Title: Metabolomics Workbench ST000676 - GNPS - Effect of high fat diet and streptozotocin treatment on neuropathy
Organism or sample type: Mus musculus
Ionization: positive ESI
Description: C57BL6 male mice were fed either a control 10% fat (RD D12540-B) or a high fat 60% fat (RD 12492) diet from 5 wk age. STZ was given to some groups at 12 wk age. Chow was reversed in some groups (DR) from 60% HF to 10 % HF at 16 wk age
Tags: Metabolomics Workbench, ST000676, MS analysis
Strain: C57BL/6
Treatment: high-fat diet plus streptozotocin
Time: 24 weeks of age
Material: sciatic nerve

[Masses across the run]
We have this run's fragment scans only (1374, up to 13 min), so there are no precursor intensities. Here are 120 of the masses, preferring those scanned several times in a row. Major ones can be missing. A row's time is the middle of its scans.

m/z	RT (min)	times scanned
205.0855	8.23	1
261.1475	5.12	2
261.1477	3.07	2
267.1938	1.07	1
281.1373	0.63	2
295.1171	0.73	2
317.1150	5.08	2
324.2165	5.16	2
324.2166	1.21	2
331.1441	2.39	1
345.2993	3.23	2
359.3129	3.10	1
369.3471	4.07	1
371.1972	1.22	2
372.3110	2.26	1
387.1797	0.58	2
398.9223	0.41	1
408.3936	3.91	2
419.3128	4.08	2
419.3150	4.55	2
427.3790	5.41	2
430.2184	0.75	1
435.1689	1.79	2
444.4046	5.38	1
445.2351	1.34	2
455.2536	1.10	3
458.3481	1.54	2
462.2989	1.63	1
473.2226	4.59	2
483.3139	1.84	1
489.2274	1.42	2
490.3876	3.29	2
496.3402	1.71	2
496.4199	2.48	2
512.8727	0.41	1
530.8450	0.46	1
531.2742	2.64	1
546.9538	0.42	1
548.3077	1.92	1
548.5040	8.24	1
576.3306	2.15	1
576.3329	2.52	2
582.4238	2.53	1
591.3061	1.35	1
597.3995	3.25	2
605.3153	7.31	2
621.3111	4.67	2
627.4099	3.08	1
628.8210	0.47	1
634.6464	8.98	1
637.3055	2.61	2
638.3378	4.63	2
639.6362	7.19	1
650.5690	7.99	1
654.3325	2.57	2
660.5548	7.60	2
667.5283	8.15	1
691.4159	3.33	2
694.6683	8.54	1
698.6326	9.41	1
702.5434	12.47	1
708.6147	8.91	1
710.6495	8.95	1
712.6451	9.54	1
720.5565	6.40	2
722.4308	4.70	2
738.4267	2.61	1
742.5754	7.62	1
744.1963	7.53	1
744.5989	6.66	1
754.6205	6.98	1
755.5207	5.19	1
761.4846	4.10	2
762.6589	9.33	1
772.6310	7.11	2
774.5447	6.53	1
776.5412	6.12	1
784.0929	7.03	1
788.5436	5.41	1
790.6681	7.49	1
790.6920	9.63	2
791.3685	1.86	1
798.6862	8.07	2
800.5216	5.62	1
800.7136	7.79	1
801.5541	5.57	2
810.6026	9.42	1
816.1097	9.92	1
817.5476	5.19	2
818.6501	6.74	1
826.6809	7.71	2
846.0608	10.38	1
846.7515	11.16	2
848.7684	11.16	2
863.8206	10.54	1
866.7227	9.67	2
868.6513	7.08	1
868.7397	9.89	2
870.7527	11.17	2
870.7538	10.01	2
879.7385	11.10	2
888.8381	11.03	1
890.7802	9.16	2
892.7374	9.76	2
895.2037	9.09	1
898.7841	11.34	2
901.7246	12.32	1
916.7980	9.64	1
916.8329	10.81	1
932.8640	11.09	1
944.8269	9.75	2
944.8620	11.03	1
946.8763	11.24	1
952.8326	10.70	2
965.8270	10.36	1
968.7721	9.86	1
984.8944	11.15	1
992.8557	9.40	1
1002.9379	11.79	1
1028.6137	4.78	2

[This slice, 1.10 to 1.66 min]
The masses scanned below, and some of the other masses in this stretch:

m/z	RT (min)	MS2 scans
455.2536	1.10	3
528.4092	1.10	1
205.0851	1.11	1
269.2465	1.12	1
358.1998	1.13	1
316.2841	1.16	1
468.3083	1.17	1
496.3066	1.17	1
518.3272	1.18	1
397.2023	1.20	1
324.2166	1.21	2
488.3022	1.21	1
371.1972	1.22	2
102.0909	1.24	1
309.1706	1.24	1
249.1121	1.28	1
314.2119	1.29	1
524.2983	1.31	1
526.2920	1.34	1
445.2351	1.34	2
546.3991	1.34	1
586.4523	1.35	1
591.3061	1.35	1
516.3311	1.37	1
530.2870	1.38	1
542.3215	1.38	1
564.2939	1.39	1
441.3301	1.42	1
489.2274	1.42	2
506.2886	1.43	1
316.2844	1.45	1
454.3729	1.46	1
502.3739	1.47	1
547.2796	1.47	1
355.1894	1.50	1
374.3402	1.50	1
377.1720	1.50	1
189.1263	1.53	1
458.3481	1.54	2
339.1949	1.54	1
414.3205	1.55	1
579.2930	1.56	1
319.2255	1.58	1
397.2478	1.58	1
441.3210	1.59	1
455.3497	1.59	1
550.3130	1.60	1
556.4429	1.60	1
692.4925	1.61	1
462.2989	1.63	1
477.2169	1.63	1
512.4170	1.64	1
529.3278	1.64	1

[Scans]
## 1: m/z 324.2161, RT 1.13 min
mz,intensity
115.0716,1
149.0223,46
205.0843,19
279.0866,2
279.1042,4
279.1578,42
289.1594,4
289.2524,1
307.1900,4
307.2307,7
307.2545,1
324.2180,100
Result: Neutral losses: C2H7N to 279.1578. Composition C18H30NO4+; not identified further. A better scan would help confirm this. Estimated probability 0.95.

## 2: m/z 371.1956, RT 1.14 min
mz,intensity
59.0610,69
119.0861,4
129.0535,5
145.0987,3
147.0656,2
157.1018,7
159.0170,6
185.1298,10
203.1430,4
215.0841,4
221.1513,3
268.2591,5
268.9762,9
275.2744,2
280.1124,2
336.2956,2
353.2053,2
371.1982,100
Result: Composition C21H27N2O4+; not identified further. Another ion of the same compound would help confirm this. Estimated probability 0.91.

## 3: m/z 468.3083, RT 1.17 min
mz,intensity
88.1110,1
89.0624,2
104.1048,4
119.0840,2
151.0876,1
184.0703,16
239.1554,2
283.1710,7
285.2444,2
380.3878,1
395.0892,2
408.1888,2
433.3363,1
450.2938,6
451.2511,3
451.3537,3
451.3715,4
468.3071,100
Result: Composition C22H47NO7P+; not identified further. A better scan would help confirm this.

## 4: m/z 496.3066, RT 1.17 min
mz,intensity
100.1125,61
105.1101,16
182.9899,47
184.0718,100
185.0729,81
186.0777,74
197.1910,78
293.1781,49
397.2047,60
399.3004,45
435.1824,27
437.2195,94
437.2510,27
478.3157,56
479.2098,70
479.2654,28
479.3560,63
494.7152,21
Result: Fragments with one fitting formula: 100.1125 C6H14N+. No formula scored well. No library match.

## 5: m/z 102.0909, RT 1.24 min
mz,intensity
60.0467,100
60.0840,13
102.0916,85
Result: Tentative composition C5H12NO+.

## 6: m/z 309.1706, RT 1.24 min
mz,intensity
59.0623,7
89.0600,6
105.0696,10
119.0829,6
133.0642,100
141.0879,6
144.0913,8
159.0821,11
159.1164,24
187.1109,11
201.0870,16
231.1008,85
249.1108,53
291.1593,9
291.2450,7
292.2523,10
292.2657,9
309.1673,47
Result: Peaks explained: 249.1108 C14H17O4+, 231.1008 C14H15O3+, 187.1109 C13H15O+, 159.1164 C12H15+, 133.0642 C9H9O+, 105.0696 C8H9+. Likely formula C17H24O5 ([M+H]+, ion C17H25O5+). Estimated probability 0.84.

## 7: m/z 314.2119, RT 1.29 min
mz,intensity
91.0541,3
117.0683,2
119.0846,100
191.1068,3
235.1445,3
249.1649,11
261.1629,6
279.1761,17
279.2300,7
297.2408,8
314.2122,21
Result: Tentative composition C20H28NO2+. A better scan would help confirm this. Estimated probability 0.79.

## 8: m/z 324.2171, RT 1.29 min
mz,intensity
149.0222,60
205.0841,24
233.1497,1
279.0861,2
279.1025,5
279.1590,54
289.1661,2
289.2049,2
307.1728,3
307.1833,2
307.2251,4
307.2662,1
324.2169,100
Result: Neutral losses: C2H7N to 279.1590. Composition C18H30NO4+; not identified further. A better scan would help confirm this. Estimated probability 0.95.

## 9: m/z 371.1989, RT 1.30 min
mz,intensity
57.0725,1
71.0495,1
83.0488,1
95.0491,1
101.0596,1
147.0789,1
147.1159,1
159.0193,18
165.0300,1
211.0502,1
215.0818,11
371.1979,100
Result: Likely metal adduct ion. Estimated probability 0.51.

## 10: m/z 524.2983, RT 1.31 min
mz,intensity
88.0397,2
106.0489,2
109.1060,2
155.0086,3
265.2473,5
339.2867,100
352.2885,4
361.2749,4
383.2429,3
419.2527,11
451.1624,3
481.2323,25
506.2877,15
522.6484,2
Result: Neutral losses: H2O to 506.2877. Fragments: 506.2877 C24H45NO8P+, 339.2867 C21H39O3+. A weak lead: LPS 18:1, C24H46NO9P, [M+H]+. Estimated probability 0.51.

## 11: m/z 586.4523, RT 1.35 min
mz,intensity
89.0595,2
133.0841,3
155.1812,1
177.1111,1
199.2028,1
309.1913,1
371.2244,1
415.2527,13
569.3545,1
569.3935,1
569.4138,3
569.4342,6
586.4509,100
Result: Peaks explained: 415.2527 C18H39O10+, 177.1111 C8H17O4+, 89.0595 C4H9O2+. Likely formula C29H60O10 ([M+NH4]+, ion C29H64NO10+). Estimated probability 0.93.
Candidates for C29H60O10 [M+NH4]+, with the chance of each: CCCCCCCCCCCOCCOCCOCCOCCOCCOCCOCCOCCOCCO 24%; CCCCCCCCCC(C)OCCOCCOCCOCCOCCOCCOCCOCCOCCO (in silico) 5%; none of these 71%

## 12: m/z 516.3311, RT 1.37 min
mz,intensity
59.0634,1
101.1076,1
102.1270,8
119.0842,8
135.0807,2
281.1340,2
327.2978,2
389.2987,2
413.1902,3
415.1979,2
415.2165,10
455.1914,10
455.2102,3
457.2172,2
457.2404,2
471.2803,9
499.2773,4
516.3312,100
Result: Fragments with one fitting formula: 135.0807 C9H11O+, 102.1270 C6H16N+, 101.1076 C5H13N2+. No formula scored well. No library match.

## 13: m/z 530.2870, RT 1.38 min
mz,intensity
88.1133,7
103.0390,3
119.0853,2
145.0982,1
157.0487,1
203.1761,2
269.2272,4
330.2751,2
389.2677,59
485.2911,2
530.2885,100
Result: Fragments: 389.2677 C24H37O4+, 269.2272 C20H29+, 103.0390 C4H7O3+. Composition C26H45NO8P+; not identified further. Estimated probability 0.97.

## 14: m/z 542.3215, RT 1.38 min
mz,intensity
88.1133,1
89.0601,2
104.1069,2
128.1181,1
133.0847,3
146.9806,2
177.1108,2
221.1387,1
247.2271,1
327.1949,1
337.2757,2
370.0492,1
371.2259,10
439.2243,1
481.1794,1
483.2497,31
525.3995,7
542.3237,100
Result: Fragment formulas: 483.2497 C23H41NaO7P+, 146.9806 C2H5NaO4P+, 104.1069 C5H14NO+. Likely formula C26H50NO7P ([M+Na]+, ion C26H50NNaO7P+). Estimated probability 0.95. Class: Glycerophospholipids.

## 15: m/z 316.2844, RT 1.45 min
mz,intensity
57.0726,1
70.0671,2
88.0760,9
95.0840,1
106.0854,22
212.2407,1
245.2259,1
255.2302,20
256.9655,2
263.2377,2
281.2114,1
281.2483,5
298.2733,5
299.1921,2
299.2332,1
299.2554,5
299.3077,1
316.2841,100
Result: Fragments: 255.2302 C16H31O2+, 106.0854 C4H12NO2+. Composition C18H38NO3+; not identified further. Estimated probability 1.00.

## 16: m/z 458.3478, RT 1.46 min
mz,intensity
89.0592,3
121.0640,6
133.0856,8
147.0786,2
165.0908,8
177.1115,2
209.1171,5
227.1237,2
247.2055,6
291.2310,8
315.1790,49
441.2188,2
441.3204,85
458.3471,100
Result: Assigned product ions: 441.3204 C25H45O6+, 315.1790 C16H27O6+, 247.2055 C17H27O+, 209.1171 C12H17O3+, 165.0908 C10H13O2+, 121.0640 C8H9O+. Likely formula C25H44O6 ([M+NH4]+, ion C25H48NO6+). Estimated probability 0.99.
Candidates for C25H44O6 [M+NH4]+, with the chance of each: CCCCCCC(C)(C)c1ccc(OCCOCCOCCOCCOCCO)cc1 50%; CCCCCCCCCc1ccc(OCCOCCOCCOCCOCCO)cc1 6%; CCC(C)CCC(CC)c1ccc(OCCOCCOCCOCCOCCO)cc1 4%; CCCCCC(C)(CC)c1ccc(OCCOCCOCCOCCOCCO)cc1 4%; none of these 36%

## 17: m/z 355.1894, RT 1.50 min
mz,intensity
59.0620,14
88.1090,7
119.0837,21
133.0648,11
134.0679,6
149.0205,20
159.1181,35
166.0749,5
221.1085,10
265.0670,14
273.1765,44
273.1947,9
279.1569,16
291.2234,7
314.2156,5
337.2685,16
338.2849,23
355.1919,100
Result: No formula scored well. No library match.

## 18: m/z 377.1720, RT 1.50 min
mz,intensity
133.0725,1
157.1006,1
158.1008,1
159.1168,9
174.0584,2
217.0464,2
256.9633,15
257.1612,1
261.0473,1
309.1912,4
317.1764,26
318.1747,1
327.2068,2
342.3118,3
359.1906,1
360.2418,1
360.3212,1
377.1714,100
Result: Composition C22H26NaO4+; not identified further. Another ion of the same compound would help confirm this.

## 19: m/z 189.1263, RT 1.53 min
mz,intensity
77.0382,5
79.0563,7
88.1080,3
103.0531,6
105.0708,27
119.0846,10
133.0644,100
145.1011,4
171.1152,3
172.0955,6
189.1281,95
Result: Fragments: 145.1011 C11H13+, 133.0644 C9H9O+, 119.0846 C9H11+, 103.0531 C8H7+, 77.0382 C6H5+. Composition C13H17O+; not identified further. Estimated probability 0.99.
Candidates for C13H16O [M+H]+, with the chance of each: 1-(4-ethylphenyl)-3-methylbut-2-en-1-one, CCc1ccc(C(=O)C=C(C)C)cc1 12%; none of these 88%

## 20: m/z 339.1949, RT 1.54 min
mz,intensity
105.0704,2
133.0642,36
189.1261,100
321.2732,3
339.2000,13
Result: Assigned product ions: 189.1261 C13H17O+, 133.0642 C9H9O+. Composition C22H27O3+; not identified further. Estimated probability 0.99.

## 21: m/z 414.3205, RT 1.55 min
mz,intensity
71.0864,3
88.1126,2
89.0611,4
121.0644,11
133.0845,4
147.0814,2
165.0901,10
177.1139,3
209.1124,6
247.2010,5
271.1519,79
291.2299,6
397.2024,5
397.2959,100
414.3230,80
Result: Likely formula C23H40O5 ([M+NH4]+, ion C23H44NO5+). Estimated probability 0.90.

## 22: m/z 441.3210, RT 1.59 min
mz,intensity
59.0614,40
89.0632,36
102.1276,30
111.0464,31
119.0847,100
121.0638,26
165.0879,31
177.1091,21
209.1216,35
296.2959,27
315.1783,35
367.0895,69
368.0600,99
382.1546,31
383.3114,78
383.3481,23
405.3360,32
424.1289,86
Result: Elutes with scan 16, and the two masses fit one molecule, C25H44O6, as [M+NH4]+ there and [M+H]+ here. That would make the ion C25H45O6+.

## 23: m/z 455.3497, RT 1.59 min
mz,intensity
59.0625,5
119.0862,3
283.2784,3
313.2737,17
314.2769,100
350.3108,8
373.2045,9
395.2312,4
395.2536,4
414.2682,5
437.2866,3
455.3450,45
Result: Tentative composition C25H47N2O5+. Another ion of the same compound would help confirm this.

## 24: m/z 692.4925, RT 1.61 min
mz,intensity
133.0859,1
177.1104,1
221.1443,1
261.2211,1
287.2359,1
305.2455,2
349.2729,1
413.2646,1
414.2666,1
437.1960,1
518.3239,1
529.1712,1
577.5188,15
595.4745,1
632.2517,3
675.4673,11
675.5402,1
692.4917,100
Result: Neutral losses: NH3 to 675.4673. Fragments: 675.4673 C36H67O11+, 414.2666 C18H40NO9+, 305.2455 C20H33O2+, 177.1104 C8H17O4+. Tentative composition C36H70NO11+.

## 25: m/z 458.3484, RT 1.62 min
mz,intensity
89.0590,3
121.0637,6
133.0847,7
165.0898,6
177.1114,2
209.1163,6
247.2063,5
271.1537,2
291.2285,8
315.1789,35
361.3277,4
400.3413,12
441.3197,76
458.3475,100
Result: Fragment formulas: 441.3197 C25H45O6+, 400.3413 C23H46NO4+, 315.1789 C16H27O6+, 165.0898 C10H13O2+. Likely formula C25H44O6 ([M+NH4]+, ion C25H48NO6+). Estimated probability 0.98.
Candidates for C25H44O6 [M+NH4]+, with the chance of each: CCCCCCC(C)(C)c1ccc(OCCOCCOCCOCCOCCO)cc1 50%; CCCCCCCCCc1ccc(OCCOCCOCCOCCOCCO)cc1 6%; CCC(C)CCC(CC)c1ccc(OCCOCCOCCOCCOCCO)cc1 4%; CCCCCC(C)(CC)c1ccc(OCCOCCOCCOCCOCCO)cc1 4%; none of these 36%

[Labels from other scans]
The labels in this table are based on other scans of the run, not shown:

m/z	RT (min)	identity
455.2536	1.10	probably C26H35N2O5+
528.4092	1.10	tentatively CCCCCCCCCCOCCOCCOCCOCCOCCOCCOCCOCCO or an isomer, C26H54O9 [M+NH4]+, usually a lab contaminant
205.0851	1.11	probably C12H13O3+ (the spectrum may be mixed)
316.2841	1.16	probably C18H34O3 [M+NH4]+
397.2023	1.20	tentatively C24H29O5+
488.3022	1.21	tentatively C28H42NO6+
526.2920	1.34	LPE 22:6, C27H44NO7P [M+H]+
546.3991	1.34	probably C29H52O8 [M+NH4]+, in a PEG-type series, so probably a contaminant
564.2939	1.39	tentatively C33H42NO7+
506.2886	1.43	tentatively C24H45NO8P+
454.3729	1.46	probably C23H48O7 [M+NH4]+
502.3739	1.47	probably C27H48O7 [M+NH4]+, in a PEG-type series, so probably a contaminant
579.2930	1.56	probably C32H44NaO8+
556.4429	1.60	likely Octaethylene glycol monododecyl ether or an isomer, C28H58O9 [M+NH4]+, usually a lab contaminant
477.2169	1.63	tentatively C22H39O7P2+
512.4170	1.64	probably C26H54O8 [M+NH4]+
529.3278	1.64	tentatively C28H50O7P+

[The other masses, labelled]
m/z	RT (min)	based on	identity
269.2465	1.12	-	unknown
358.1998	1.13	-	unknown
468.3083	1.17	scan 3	probably C22H47NO7P+
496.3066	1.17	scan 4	unknown
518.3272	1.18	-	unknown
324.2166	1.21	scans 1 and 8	probably C18H30NO4+
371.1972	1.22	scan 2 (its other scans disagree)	probably C21H27N2O4+
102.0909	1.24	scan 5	tentatively C5H12NO+
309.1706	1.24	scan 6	probably C17H24O5 [M+H]+
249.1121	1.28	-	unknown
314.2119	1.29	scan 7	tentatively C20H28NO2+
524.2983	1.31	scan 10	tentatively LPS 18:1, C24H46NO9P [M+H]+
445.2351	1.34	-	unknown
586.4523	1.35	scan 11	probably C29H60O10 [M+NH4]+
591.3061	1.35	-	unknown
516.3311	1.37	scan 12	unknown
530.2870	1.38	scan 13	C26H45NO8P+
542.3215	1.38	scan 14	probably C26H50NO7P [M+Na]+
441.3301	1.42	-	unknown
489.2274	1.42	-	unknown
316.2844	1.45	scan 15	C18H38NO3+
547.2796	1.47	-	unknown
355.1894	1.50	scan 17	unknown
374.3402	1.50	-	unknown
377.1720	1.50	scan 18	probably C22H26NaO4+
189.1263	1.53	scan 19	C13H17O+
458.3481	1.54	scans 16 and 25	probably C25H44O6 [M+NH4]+, in a PEG-type series, so probably a contaminant
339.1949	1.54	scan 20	C22H27O3+
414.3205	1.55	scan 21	probably C23H40O5 [M+NH4]+, in a PEG-type series, so probably a contaminant
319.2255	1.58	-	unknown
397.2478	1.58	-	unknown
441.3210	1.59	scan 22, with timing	probably [M+H]+ of the molecule that gives 458.3481 (C25H44O6), in a PEG-type series, so probably a contaminant
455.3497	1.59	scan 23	tentatively C25H47N2O5+
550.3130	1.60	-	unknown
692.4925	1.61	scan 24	tentatively C36H70NO11+
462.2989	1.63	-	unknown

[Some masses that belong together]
- At 1.54 min, 2 masses probably come from one molecule, C25H44O6, in a PEG-type series, so probably a contaminant: 458.3481 [M+NH4]+ and 441.3210 [M+H]+.